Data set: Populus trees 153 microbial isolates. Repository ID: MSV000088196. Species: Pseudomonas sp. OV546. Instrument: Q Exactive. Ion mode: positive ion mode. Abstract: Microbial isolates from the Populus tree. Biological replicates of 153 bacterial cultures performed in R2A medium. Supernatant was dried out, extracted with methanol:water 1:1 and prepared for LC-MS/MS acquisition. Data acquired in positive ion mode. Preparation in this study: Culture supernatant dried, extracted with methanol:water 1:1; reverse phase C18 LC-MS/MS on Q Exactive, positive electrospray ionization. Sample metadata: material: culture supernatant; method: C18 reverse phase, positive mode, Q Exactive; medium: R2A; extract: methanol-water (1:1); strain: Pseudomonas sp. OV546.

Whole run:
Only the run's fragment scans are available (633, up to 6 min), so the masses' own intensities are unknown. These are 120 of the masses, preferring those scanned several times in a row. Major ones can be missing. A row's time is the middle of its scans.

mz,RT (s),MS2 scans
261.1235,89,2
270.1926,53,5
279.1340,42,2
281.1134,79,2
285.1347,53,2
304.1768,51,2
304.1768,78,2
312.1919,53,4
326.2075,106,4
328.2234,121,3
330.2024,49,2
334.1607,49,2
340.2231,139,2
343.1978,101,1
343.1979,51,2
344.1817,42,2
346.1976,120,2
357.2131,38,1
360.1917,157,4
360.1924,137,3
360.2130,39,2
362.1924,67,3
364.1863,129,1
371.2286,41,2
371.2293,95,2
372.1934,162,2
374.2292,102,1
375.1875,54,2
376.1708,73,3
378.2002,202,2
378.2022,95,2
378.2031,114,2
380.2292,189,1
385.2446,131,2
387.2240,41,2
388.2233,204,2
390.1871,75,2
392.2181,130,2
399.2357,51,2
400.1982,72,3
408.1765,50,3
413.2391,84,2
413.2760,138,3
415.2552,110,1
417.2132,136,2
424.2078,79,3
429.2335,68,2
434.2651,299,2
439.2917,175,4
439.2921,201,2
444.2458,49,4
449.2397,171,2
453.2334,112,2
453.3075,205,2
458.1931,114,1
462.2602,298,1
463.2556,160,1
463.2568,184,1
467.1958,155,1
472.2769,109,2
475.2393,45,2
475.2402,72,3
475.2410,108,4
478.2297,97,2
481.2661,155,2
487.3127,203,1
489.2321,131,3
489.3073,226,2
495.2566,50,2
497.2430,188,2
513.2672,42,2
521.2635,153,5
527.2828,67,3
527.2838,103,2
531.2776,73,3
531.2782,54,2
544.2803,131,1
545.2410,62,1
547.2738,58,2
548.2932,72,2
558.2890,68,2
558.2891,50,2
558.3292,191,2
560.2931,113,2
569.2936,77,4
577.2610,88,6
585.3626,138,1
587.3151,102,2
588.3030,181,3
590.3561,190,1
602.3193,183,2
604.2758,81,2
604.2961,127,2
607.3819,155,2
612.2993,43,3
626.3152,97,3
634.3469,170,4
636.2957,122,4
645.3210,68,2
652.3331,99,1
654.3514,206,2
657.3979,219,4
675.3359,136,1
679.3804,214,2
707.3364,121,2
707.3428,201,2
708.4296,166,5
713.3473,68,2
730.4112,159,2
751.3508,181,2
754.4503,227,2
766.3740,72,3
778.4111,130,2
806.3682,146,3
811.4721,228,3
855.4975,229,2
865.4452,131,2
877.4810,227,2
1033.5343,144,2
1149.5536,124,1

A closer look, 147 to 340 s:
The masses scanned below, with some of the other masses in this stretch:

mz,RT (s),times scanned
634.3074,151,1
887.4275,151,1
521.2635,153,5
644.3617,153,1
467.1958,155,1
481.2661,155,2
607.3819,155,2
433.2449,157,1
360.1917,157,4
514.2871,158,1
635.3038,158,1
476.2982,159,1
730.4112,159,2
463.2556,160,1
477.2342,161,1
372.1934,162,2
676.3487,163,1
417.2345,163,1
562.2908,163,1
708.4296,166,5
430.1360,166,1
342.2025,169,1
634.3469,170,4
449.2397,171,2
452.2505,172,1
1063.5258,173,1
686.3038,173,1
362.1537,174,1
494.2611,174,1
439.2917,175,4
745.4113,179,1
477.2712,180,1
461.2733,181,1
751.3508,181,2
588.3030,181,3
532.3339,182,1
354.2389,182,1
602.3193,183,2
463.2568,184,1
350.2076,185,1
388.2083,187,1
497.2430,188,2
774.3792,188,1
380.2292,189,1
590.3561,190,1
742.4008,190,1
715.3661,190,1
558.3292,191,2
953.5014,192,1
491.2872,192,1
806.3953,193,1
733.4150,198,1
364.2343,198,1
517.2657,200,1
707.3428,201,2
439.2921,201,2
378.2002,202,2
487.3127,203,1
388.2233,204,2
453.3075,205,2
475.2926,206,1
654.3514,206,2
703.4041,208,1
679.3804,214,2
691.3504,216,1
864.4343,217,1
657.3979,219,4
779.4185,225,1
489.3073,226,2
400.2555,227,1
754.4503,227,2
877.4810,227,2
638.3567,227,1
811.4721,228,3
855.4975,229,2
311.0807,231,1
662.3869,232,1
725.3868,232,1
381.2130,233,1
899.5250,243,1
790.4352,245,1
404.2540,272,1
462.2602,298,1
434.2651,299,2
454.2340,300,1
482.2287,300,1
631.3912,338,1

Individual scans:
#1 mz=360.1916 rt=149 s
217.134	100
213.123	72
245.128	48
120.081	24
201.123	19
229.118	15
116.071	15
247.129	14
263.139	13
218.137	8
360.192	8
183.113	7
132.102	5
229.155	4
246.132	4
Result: Likely Phe-Pro-Pro, NC(Cc1ccccc1)C(=O)N1CCCC1C(=O)N1CCCC1C(=O)O or a close isomer (C19H25N3O4, [M+H]+). Class: Polypeptides.
Assigned peaks:
116.071 C5H10NO2+
132.102 C6H14NO2+
183.113 C9H15N2O2+
201.123 C9H17N2O3+
213.123 C10H17N2O3+
217.134 C13H17N2O+
229.118 C10H17N2O4+
229.155 C11H21N2O3+
245.128 C14H17N2O2+
263.139 C14H19N2O3+
360.192 precursor

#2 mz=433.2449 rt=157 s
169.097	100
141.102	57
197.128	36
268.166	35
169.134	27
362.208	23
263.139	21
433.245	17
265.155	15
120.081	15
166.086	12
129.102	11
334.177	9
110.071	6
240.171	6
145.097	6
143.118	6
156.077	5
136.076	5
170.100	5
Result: Likely formula C22H32N4O5 ([M+H]+, ion C22H33N4O5+). Class: Polypeptides.
Assigned peaks:
110.071 C5H8N3+
141.102 C7H13N2O+
143.118 C7H15N2O+
145.097 C6H13N2O2+
156.077 C6H10N3O2+
166.086 C9H12NO2+
169.097 C8H13N2O2+
169.134 C9H17N2O+
197.128 C10H17N2O2+
240.171 C12H22N3O2+
263.139 C14H19N2O3+
265.155 C14H21N2O3+
268.166 C13H22N3O3+
334.177 C17H24N3O4+
362.208 C19H28N3O4+
433.245 precursor

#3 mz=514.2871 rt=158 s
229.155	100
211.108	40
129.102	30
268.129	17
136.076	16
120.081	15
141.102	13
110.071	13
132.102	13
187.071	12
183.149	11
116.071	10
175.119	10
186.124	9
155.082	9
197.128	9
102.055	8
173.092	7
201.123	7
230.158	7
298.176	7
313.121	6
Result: Small ions: 173.092 C7H13N2O3+, 155.082 C7H11N2O2+, 141.102 C7H13N2O+, 132.102 C6H14NO2+, 116.071 C5H10NO2+, 110.071 C5H8N3+, 102.055 C4H8NO2+. Ranked ion formulas (unconfirmed): C23H40N5O8+ 0.31. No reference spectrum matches.

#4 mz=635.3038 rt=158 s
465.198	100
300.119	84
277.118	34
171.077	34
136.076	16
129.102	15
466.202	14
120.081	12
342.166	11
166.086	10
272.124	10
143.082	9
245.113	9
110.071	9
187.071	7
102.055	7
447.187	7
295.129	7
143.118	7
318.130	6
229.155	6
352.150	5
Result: Likely formula C29H42N6O10 ([M+H]+, ion C29H43N6O10+). Class: Carboxylic acids and derivatives.
Assigned peaks:
102.055 C4H8NO2+
110.071 C5H8N3+
143.082 C6H11N2O2+
143.118 C7H15N2O+
166.086 C9H12NO2+
171.077 C7H11N2O3+
187.071 C7H11N2O4+
229.155 C11H21N2O3+
245.113 C10H17N2O5+
272.124 C11H18N3O5+
277.118 C14H17N2O4+
295.129 C14H19N2O5+
300.119 C12H18N3O6+
318.130 C12H20N3O7+
342.166 C15H24N3O6+
352.150 C16H22N3O6+
447.187 C21H27N4O7+
465.198 C21H29N4O8+

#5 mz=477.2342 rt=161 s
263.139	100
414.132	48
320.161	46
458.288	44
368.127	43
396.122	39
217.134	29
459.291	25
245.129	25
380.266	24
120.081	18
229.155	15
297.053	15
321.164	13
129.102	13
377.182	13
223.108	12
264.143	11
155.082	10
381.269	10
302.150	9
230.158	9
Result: Likely formula C23H32N4O7 ([M+H]+, ion C23H33N4O7+).
Structure candidates for C23H32N4O7 [M+H]+, most likely first:
0.07 CC(C)C(N)C(=O)NC(CC(=O)O)C(=O)N1CCCC1C(=O)NC(Cc1ccccc1)C(=O)O (in silico)
0.03 CC(C)(C)OC(=O)NCC(=O)NCC(=O)N1CCCC1C(=O)NC(Cc1ccccc1)C(=O)O
0.90 not listed
Assigned peaks:
155.082 C7H11N2O2+
217.134 C13H17N2O+
223.108 C11H15N2O3+
229.155 C11H21N2O3+
245.129 C14H17N2O2+
263.139 C14H19N2O3+
302.150 C16H20N3O3+
320.161 C16H22N3O4+
368.127 C21H20O6+•
377.182 C18H25N4O5+

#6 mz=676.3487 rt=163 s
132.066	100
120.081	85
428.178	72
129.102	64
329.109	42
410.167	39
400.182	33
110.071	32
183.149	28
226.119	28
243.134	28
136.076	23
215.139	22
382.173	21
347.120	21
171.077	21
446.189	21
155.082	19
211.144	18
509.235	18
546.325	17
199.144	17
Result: Small ions: 171.077 C7H11N2O3+, 155.082 C7H11N2O2+, 132.066 C5H10NO3+, 110.071 C5H8N3+. Formula: undetermined. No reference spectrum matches.

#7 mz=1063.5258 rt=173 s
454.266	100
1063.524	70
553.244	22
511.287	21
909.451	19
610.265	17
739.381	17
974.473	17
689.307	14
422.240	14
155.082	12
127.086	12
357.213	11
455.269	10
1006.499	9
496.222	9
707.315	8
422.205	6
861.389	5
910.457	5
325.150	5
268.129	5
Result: Small ions: 155.082 C7H11N2O2+, 127.086 C6H11N2O+. Formula: undetermined. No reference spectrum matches.

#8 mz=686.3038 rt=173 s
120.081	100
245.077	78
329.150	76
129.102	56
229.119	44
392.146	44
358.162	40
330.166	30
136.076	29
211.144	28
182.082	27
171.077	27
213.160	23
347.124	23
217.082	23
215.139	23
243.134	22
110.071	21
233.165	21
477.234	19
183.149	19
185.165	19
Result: Likely formula C33H43N5O11 ([M+H]+, ion C33H44N5O11+).
Assigned peaks:
110.071 C5H8N3+
171.077 C7H11N2O3+
182.082 C9H12NO3+
183.149 C10H19N2O+
185.165 C10H21N2O+
211.144 C11H19N2O2+
213.160 C11H21N2O2+
215.139 C10H19N2O3+
217.082 C8H13N2O5+
229.119 C10H17N2O4+
233.165 C14H21N2O+
243.134 C11H19N2O4+
245.077 C9H13N2O6+
329.150 C18H21N2O4+
330.166 C14H24N3O6+
347.124 C17H19N2O6+
358.162 C15H24N3O7+
392.146 C18H22N3O7+

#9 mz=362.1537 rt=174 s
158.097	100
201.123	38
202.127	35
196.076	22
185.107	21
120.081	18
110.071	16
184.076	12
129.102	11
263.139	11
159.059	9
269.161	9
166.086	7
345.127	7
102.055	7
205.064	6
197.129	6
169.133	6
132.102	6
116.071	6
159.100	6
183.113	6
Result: Ranked ion formulas (unconfirmed): C18H24N3O3S+ 0.89. Top candidate: [M+H]+ of C18H23N3O3S. Under C18H24N3O3S+: fragments: 345.127 C18H21N2O3S+, 263.139 C14H19N2O3+, 202.127 C10H20NOS+, 201.123 C9H17N2O3+, 197.129 C10H17N2O2+, 185.107 C12H13N2+, 183.113 C9H15N2O2+, 169.133 C9H17N2O+, 166.086 C9H12NO2+, 159.059 C6H11N2OS+, 158.097 C11H12N+, 132.102 C6H14NO2+, 116.071 C5H10NO2+, 110.071 C5H8N3+, 102.055 C4H8NO2+. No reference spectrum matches.

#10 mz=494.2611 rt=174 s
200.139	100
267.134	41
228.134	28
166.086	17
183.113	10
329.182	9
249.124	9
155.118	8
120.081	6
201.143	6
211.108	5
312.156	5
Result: Likely formula C23H35N5O7 ([M+H]+, ion C23H36N5O7+). Class: Polypeptides.
Assigned peaks:
155.118 C8H15N2O+
166.086 C9H12NO2+
183.113 C9H15N2O2+
200.139 C9H18N3O2+
211.108 C10H15N2O3+
228.134 C10H18N3O3+
249.124 C13H17N2O3+
267.134 C13H19N2O4+
312.156 C14H22N3O5+
329.182 C14H25N4O5+

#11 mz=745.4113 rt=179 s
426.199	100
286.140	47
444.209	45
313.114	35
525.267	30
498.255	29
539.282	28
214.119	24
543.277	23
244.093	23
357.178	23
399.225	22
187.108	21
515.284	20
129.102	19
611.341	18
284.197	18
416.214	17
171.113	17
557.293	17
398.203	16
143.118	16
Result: Small ions: 171.113 C8H15N2O2+, 143.118 C7H15N2O+. Formula: undetermined. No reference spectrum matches.

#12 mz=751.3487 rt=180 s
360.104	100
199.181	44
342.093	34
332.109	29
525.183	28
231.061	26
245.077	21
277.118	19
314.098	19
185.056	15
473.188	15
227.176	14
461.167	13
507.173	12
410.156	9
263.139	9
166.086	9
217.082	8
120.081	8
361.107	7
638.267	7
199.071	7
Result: Likely formula C34H50N6O13 ([M+H]+, ion C34H51N6O13+). Class: Carboxylic acids and derivatives.
Assigned peaks:
166.086 C9H12NO2+
185.056 C7H9N2O4+
199.071 C8H11N2O4+
199.181 C11H23N2O+
217.082 C8H13N2O5+
227.176 C12H23N2O2+
231.061 C8H11N2O6+
245.077 C9H13N2O6+
263.139 C14H19N2O3+
277.118 C14H17N2O4+
314.098 C12H16N3O7+
332.109 C12H18N3O8+
342.093 C13H16N3O8+
360.104 C13H18N3O9+
410.156 C18H24N3O8+
473.188 C19H29N4O10+
507.173 C22H27N4O10+
525.183 C22H29N4O11+
638.267 C28H40N5O12+

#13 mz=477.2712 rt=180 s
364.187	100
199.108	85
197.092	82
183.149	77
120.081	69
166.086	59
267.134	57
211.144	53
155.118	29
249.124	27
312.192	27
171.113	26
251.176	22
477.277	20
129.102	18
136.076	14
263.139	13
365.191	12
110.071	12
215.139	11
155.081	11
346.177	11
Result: Likely formula C24H36N4O6 ([M+H]+, ion C24H37N4O6+).
Assigned peaks:
110.071 C5H8N3+
155.081 C7H11N2O2+
155.118 C8H15N2O+
166.086 C9H12NO2+
171.113 C8H15N2O2+
183.149 C10H19N2O+
197.092 C9H13N2O3+
199.108 C9H15N2O3+
211.144 C11H19N2O2+
215.139 C10H19N2O3+
249.124 C13H17N2O3+
251.176 C14H23N2O2+
263.139 C14H19N2O3+
267.134 C13H19N2O4+
312.192 C15H26N3O4+
346.177 C18H24N3O4+
364.187 C18H26N3O5+

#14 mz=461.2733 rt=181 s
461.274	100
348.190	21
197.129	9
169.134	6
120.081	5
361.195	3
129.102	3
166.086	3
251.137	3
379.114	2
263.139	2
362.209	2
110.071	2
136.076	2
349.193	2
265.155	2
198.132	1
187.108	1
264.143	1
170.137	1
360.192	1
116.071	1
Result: Likely formula C22H38N4O5 ([M+Na]+, ion C22H38N4NaO5+). Class: Polypeptides. Another ion of the same compound would help confirm this.
Assigned peaks:
110.071 C5H8N3+
116.071 C5H10NO2+
166.086 C9H12NO2+
169.134 C9H17N2O+
187.108 C8H15N2O3+
197.129 C10H17N2O2+
251.137 C11H20N2NaO3+
263.139 C14H19N2O3+
348.190 C16H27N3NaO4+
360.192 C19H26N3O4+
362.209 C19H28N3O4+
461.274 precursor

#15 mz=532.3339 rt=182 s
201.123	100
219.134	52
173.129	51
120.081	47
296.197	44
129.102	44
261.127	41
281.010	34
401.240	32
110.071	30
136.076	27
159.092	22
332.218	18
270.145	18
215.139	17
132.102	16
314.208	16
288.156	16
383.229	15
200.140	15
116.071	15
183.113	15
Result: Likely formula C24H45N5O8 ([M+H]+, ion C24H46N5O8+).
Assigned peaks:
110.071 C5H8N3+
116.071 C5H10NO2+
132.102 C6H14NO2+
159.092 C10H11N2+
173.129 C8H17N2O2+
183.113 C9H15N2O2+
200.140 C9H18N3O2+
201.123 C9H17N2O3+
215.139 C10H19N2O3+
219.134 C9H19N2O4+
261.127 C19H17O+
270.145 C12H20N3O4+
288.156 C12H22N3O5+
296.197 C15H26N3O3+
314.208 C15H28N3O4+
332.218 C15H30N3O5+
383.229 C18H31N4O5+
401.240 C18H33N4O6+

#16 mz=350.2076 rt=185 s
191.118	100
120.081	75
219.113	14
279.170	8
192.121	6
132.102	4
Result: The ion is C18H28N3O4+. Possibly formed in the source.
Assigned peaks:
132.102 C6H14NO2+
191.118 C11H15N2O+
219.113 C12H15N2O2+
279.170 C15H23N2O3+

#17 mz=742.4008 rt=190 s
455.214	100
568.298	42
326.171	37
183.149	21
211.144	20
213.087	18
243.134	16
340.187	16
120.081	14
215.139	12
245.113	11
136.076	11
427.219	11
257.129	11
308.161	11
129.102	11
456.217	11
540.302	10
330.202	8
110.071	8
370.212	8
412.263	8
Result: Small ions: 110.071 C5H8N3+. Formula: undetermined. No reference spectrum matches.

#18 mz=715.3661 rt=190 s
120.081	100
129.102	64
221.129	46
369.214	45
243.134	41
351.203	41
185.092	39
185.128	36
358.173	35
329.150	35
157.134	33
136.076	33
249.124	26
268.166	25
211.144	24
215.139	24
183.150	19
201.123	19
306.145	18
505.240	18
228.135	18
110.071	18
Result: Small ions: 157.134 C8H17N2O+, 110.071 C5H8N3+. Ranked ion formulas (unconfirmed): C34H55N2O14+ 0.08. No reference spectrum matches.

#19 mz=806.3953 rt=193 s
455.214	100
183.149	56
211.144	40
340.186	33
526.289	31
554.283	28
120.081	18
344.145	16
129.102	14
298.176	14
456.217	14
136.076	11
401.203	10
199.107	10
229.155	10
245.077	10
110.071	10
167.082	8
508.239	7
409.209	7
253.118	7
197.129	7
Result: Small ions: 167.082 C8H11N2O2+, 110.071 C5H8N3+. Formula: undetermined. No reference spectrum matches.

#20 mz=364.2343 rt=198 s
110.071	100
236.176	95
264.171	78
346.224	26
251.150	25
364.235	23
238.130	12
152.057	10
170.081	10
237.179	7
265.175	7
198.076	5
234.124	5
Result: Ion formula probably C18H30N5O3+.
Assigned peaks:
110.071 C5H8N3+
152.057 C5H6N5O+
170.081 C8H12NO3+
234.124 C12H16N3O2+
236.176 C13H22N3O+
238.130 C10H16N5O2+
251.150 C12H19N4O2+
264.171 C14H22N3O2+
346.224 C18H28N5O2+
364.235 precursor

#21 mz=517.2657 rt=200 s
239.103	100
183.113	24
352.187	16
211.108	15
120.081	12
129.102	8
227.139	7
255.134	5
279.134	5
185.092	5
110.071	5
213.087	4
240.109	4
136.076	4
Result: Ion formula probably C26H37N4O7+.
Structure candidates for C26H36N4O7 [M+H]+, most likely first:
0.07 CC(C)CC(NC(=O)C1CC(O)CN1C(=O)C1CCCN1C=O)C(=O)NC(Cc1ccccc1)C(=O)O (in silico)
0.04 CCC(C)C(NC(=O)C1CC(O)CN1C(=O)C1CCCN1C=O)C(=O)NC(Cc1ccccc1)C(=O)O (in silico)
0.89 not listed
Assigned peaks:
110.071 C5H8N3+
183.113 C9H15N2O2+
185.092 C8H13N2O3+
211.108 C10H15N2O3+
213.087 C9H13N2O4+
227.139 C11H19N2O3+
239.103 C11H15N2O4+
255.134 C12H19N2O4+
279.134 C14H19N2O4+
352.187 C17H26N3O5+

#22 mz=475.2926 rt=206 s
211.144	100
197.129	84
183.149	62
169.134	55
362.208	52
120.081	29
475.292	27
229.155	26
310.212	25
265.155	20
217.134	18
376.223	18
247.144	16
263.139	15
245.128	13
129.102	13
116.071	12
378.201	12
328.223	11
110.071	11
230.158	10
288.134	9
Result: Ion formula probably C25H39N4O5+.
Assigned peaks:
110.071 C5H8N3+
116.071 C5H10NO2+
169.134 C9H17N2O+
183.149 C10H19N2O+
197.129 C10H17N2O2+
211.144 C11H19N2O2+
217.134 C13H17N2O+
229.155 C11H21N2O3+
245.128 C14H17N2O2+
247.144 C14H19N2O2+
263.139 C14H19N2O3+
265.155 C14H21N2O3+
288.134 C15H18N3O3+
310.212 C16H28N3O3+
328.223 C16H30N3O4+
362.208 C19H28N3O4+
376.223 C20H30N3O4+
475.292 precursor

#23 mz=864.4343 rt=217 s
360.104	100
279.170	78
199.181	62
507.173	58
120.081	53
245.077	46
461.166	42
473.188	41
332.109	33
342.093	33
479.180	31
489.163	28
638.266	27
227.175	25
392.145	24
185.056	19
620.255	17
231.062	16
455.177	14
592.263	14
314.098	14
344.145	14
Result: Formula: undetermined. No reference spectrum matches.

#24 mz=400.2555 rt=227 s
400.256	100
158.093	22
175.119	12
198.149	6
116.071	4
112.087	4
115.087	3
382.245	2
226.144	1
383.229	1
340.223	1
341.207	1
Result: Likely formula C18H33N5O5 ([M+H]+, ion C18H34N5O5+). Class: Carboxylic acids and derivatives.
Assigned peaks:
112.087 C5H10N3+
115.087 C5H11N2O+
116.071 C5H10NO2+
158.093 C6H12N3O2+
175.119 C6H15N4O2+
198.149 C11H20NO2+
226.144 C12H20NO3+
340.223 C17H30N3O4+
341.207 C17H29N2O5+
382.245 C18H32N5O4+
383.229 C18H31N4O5+
400.256 precursor

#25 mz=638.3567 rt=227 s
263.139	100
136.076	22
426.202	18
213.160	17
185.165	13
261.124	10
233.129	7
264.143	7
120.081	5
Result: Likely formula C34H47N5O7 ([M+H]+, ion C34H48N5O7+). Class: Polypeptides.
Assigned peaks:
185.165 C10H21N2O+
213.160 C11H21N2O2+
233.129 C13H17N2O2+
261.124 C14H17N2O3+
263.139 C14H19N2O3+
426.202 C23H28N3O5+

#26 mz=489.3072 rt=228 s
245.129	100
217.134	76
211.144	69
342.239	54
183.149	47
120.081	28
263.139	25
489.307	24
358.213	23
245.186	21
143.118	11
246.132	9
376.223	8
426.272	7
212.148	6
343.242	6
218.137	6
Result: Likely formula C26H40N4O5 ([M+H]+, ion C26H41N4O5+). Class: Polypeptides.
Assigned peaks:
143.118 C7H15N2O+
183.149 C10H19N2O+
211.144 C11H19N2O2+
217.134 C13H17N2O+
245.129 C14H17N2O2+
245.186 C12H25N2O3+
263.139 C14H19N2O3+
342.239 C17H32N3O4+
358.213 C20H28N3O3+
376.223 C20H30N3O4+
489.307 precursor

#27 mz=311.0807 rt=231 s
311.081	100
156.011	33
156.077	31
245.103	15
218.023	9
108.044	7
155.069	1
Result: [M+H]+ of Sulfadimethoxine (C12H14N4O4S); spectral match. COc1cc(NS(=O)(=O)c2ccc(N)cc2)nc(OC)n1.
Assigned peaks:
108.044 C6H6NO+
156.011 C6H6NO2S+ (piece *S(=O)(=O)c1ccc(N)cc1)
156.077 C6H10N3O2+ (piece *Nc1cc(OC)nc(OC)n1)
218.023 C6H8N3O4S+ (piece *S(=O)(=O)Nc1cc(OC)nc(OC)n1)
245.103 C12H13N4O2+
311.081 precursor

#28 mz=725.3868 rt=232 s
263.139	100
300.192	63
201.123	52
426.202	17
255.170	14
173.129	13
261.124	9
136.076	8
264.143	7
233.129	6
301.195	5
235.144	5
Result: Likely formula C37H52N6O9 ([M+H]+, ion C37H53N6O9+). Class: Carboxylic acids and derivatives.
Structure candidates for C37H52N6O9 [M+H]+, most likely first:
0.10 CC(C)CC(NC(=O)C(N)CO)C(=O)NC(C(=O)NC(Cc1ccc(O)cc1)C(=O)N1CCCC1C(=O)NC(Cc1ccccc1)C(=O)O)C(C)C (in silico)
0.90 not listed
Assigned peaks:
173.129 C8H17N2O2+
201.123 C9H17N2O3+
233.129 C13H17N2O2+
235.144 C13H19N2O2+
255.170 C13H23N2O3+
261.124 C14H17N2O3+
263.139 C14H19N2O3+
300.192 C14H26N3O4+
426.202 C23H28N3O5+

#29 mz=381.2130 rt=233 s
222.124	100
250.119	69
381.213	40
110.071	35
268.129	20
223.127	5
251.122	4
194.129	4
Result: Likely formula C18H28N4O5 ([M+H]+, ion C18H29N4O5+). Class: Carboxylic acids and derivatives.
Assigned peaks:
110.071 C5H8N3+
194.129 C10H16N3O+
222.124 C11H16N3O2+
250.119 C12H16N3O3+
268.129 C12H18N3O4+
381.213 precursor

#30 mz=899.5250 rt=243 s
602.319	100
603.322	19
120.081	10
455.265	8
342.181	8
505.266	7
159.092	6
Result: Small ions: 159.092 C10H11N2+. Formula: undetermined. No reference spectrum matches.

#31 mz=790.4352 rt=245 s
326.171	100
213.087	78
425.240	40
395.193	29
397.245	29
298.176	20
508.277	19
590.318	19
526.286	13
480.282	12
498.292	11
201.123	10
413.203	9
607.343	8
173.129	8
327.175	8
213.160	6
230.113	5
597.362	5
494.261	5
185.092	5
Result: Ion formula probably C38H60N7O11+.
Assigned peaks:
173.129 C8H17N2O2+
185.092 C8H13N2O3+
201.123 C9H17N2O3+
213.087 C9H13N2O4+
213.160 C11H21N2O2+
230.113 C9H16N3O4+
298.176 C14H24N3O4+
326.171 C15H24N3O5+
526.286 C24H40N5O8+
590.318 C29H44N5O8+

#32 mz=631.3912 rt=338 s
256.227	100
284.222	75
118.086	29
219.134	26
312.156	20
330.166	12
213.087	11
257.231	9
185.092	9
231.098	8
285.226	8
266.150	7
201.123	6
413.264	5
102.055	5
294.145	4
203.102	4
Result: Ion formula probably C30H55N4O10+.
Assigned peaks:
102.055 C4H8NO2+
118.086 C5H12NO2+
185.092 C8H13N2O3+
201.123 C9H17N2O3+
203.102 C8H15N2O4+
213.087 C9H13N2O4+
219.134 C9H19N2O4+
231.098 C9H15N2O5+
256.227 C15H30NO2+
266.150 C13H20N3O3+
284.222 C16H30NO3+
294.145 C14H20N3O4+
312.156 C14H22N3O5+
330.166 C14H24N3O6+
413.264 C21H37N2O6+

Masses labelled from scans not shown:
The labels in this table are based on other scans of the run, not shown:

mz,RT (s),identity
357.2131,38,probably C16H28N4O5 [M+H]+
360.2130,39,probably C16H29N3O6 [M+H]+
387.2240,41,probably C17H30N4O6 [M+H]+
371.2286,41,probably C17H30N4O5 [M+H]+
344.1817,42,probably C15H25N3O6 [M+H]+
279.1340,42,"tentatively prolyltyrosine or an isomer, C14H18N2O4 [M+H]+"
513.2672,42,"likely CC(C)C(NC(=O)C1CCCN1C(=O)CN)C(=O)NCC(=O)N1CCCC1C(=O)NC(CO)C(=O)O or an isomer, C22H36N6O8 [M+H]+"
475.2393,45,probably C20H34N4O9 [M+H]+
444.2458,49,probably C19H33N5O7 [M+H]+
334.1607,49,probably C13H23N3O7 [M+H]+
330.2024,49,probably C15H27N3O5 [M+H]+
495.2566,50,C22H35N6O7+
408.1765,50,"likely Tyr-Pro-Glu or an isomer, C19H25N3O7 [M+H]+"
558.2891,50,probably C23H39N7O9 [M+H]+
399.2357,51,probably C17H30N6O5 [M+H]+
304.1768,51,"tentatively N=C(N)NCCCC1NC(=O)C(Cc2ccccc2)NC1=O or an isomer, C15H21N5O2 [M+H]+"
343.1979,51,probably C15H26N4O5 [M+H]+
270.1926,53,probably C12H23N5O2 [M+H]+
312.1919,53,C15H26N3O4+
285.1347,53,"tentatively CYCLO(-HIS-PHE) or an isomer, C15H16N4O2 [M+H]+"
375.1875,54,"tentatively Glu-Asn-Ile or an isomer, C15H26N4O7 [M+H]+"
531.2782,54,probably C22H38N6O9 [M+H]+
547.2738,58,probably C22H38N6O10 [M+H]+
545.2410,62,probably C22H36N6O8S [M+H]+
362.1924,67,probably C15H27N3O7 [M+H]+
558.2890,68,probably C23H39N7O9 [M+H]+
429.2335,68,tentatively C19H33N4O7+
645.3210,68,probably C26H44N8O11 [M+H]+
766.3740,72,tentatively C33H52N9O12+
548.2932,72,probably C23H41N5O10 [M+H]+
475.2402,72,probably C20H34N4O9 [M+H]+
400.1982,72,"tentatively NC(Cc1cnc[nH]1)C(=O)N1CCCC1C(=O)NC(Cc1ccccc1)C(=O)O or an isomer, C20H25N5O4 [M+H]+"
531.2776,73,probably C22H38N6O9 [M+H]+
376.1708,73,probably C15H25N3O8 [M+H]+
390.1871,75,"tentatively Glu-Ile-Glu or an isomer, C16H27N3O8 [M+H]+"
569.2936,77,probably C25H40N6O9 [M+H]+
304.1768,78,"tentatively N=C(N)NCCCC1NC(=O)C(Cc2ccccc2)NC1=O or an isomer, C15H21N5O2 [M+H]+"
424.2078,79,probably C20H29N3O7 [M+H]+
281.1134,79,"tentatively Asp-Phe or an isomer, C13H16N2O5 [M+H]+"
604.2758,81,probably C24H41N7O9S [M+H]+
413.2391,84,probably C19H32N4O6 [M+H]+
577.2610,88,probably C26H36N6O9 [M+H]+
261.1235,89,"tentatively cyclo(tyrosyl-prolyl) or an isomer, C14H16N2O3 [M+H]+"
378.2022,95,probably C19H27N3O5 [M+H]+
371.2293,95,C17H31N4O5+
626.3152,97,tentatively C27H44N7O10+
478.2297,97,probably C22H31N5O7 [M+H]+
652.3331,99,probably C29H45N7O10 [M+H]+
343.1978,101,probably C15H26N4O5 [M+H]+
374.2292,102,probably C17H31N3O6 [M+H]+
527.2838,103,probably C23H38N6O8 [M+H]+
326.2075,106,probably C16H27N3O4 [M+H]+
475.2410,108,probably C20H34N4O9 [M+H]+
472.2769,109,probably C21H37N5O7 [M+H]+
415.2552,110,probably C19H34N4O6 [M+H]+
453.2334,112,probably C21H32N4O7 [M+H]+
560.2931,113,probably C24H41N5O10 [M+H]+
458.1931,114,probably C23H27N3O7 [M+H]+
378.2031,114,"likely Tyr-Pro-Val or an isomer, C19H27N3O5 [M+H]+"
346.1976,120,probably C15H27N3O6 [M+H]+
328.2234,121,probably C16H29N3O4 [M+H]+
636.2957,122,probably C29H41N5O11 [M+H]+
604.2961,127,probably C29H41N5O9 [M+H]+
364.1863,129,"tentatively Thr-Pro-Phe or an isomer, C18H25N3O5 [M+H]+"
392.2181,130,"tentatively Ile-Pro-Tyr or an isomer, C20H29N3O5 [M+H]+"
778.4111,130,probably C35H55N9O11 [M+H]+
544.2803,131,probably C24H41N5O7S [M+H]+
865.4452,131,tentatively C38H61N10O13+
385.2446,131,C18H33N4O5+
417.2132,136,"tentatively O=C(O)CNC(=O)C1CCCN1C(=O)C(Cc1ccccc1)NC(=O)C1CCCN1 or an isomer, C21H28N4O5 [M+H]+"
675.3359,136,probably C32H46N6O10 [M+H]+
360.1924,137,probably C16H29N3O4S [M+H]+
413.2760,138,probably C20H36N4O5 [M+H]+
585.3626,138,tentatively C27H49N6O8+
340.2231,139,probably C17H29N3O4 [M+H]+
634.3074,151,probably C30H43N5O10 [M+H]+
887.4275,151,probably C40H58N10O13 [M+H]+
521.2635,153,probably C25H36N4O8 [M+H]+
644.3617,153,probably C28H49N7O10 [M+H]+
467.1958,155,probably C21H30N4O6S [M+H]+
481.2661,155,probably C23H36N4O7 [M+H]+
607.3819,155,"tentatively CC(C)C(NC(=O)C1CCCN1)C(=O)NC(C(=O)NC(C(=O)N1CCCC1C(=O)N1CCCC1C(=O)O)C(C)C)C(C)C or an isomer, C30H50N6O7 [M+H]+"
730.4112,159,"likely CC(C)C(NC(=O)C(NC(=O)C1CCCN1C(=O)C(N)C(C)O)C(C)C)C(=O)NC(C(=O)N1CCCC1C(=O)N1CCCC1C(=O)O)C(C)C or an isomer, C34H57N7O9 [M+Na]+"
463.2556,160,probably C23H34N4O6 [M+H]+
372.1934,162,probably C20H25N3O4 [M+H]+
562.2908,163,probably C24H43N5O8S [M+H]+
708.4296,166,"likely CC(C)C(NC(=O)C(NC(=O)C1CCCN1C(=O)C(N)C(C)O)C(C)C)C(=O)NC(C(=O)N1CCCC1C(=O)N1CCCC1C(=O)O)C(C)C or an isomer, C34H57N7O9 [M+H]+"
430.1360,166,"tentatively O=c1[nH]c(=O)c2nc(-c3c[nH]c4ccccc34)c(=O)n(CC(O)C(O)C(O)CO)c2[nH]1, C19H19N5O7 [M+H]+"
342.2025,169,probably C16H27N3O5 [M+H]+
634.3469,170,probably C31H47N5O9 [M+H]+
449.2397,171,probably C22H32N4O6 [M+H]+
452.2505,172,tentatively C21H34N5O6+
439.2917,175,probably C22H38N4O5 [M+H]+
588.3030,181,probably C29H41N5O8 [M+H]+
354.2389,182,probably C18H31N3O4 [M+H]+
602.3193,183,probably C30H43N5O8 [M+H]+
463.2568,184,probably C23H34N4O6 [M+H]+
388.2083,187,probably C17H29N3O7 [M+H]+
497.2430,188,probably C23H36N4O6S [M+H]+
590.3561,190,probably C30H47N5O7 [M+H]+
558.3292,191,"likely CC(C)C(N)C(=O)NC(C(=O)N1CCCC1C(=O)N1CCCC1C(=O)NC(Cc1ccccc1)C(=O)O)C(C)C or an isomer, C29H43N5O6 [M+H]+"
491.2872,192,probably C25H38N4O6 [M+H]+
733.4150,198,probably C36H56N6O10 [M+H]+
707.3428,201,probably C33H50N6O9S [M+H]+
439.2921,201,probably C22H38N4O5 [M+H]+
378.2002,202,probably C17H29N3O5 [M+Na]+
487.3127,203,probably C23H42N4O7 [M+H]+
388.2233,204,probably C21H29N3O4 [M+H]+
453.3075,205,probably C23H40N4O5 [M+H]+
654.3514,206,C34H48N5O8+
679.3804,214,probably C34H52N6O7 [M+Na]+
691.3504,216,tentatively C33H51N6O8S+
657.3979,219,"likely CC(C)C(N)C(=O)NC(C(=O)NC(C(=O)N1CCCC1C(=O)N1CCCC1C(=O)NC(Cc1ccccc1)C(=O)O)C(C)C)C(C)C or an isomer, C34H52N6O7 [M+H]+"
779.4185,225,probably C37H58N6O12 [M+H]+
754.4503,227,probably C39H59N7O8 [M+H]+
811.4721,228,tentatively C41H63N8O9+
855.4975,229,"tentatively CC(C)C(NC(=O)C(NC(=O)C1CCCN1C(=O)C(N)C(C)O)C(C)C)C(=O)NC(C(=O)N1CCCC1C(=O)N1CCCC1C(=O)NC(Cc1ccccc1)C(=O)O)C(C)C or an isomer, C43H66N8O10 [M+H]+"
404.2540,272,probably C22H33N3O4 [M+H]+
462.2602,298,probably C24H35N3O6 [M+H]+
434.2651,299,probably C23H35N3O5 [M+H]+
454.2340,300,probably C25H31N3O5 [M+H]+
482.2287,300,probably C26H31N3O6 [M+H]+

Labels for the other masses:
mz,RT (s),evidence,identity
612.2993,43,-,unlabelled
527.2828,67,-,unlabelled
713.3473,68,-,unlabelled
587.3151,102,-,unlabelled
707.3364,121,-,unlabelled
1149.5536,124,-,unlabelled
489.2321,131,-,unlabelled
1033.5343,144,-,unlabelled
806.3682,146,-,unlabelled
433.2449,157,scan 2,probably C22H32N4O5 [M+H]+
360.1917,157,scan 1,"likely Phe-Pro-Pro or an isomer, C19H25N3O4 [M+H]+"
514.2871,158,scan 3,unlabelled
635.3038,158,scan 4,probably C29H42N6O10 [M+H]+
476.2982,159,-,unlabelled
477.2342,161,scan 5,probably C23H32N4O7 [M+H]+
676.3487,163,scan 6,unlabelled
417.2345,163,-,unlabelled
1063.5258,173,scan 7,unlabelled
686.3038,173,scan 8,probably C33H43N5O11 [M+H]+
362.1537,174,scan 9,unlabelled
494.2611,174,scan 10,probably C23H35N5O7 [M+H]+
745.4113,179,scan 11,unlabelled
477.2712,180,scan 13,probably C24H36N4O6 [M+H]+
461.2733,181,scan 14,probably C22H38N4O5 [M+Na]+
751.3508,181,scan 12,probably C34H50N6O13 [M+H]+
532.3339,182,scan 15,probably C24H45N5O8 [M+H]+
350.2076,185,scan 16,C18H28N3O4+
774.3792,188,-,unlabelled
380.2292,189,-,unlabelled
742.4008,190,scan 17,unlabelled
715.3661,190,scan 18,unlabelled
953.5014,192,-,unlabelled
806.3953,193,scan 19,unlabelled
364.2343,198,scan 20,tentatively C18H30N5O3+
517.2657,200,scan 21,tentatively C26H37N4O7+
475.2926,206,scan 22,tentatively C25H39N4O5+
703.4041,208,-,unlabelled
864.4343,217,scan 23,unlabelled
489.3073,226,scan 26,probably C26H40N4O5 [M+H]+
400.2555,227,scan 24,probably C18H33N5O5 [M+H]+
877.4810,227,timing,probably [M+Na]+ of the molecule that gives 855.4975 (C43H66N8O10)
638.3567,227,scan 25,probably C34H47N5O7 [M+H]+
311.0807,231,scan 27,"putatively Sulfadimethoxine, C12H14N4O4S [M+H]+, often an added standard"
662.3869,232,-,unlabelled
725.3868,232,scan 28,probably C37H52N6O9 [M+H]+
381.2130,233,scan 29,probably C18H28N4O5 [M+H]+
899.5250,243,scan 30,unlabelled
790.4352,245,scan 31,tentatively C38H60N7O11+
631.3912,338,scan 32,tentatively C30H55N4O10+

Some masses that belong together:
- At 229 s, 2 masses probably come from one molecule, tentatively CC(C)C(NC(=O)C(NC(=O)C1CCCN1C(=O)C(N)C(C)O)C(C)C)C(=O)NC(C(=O)N1CCCC1C(=O)N1CCCC1C(=O)NC(Cc1ccccc1)C(=O)O)C(C)C or an isomer (C43H66N8O10): 855.4975 [M+H]+ and 877.4810 [M+Na]+.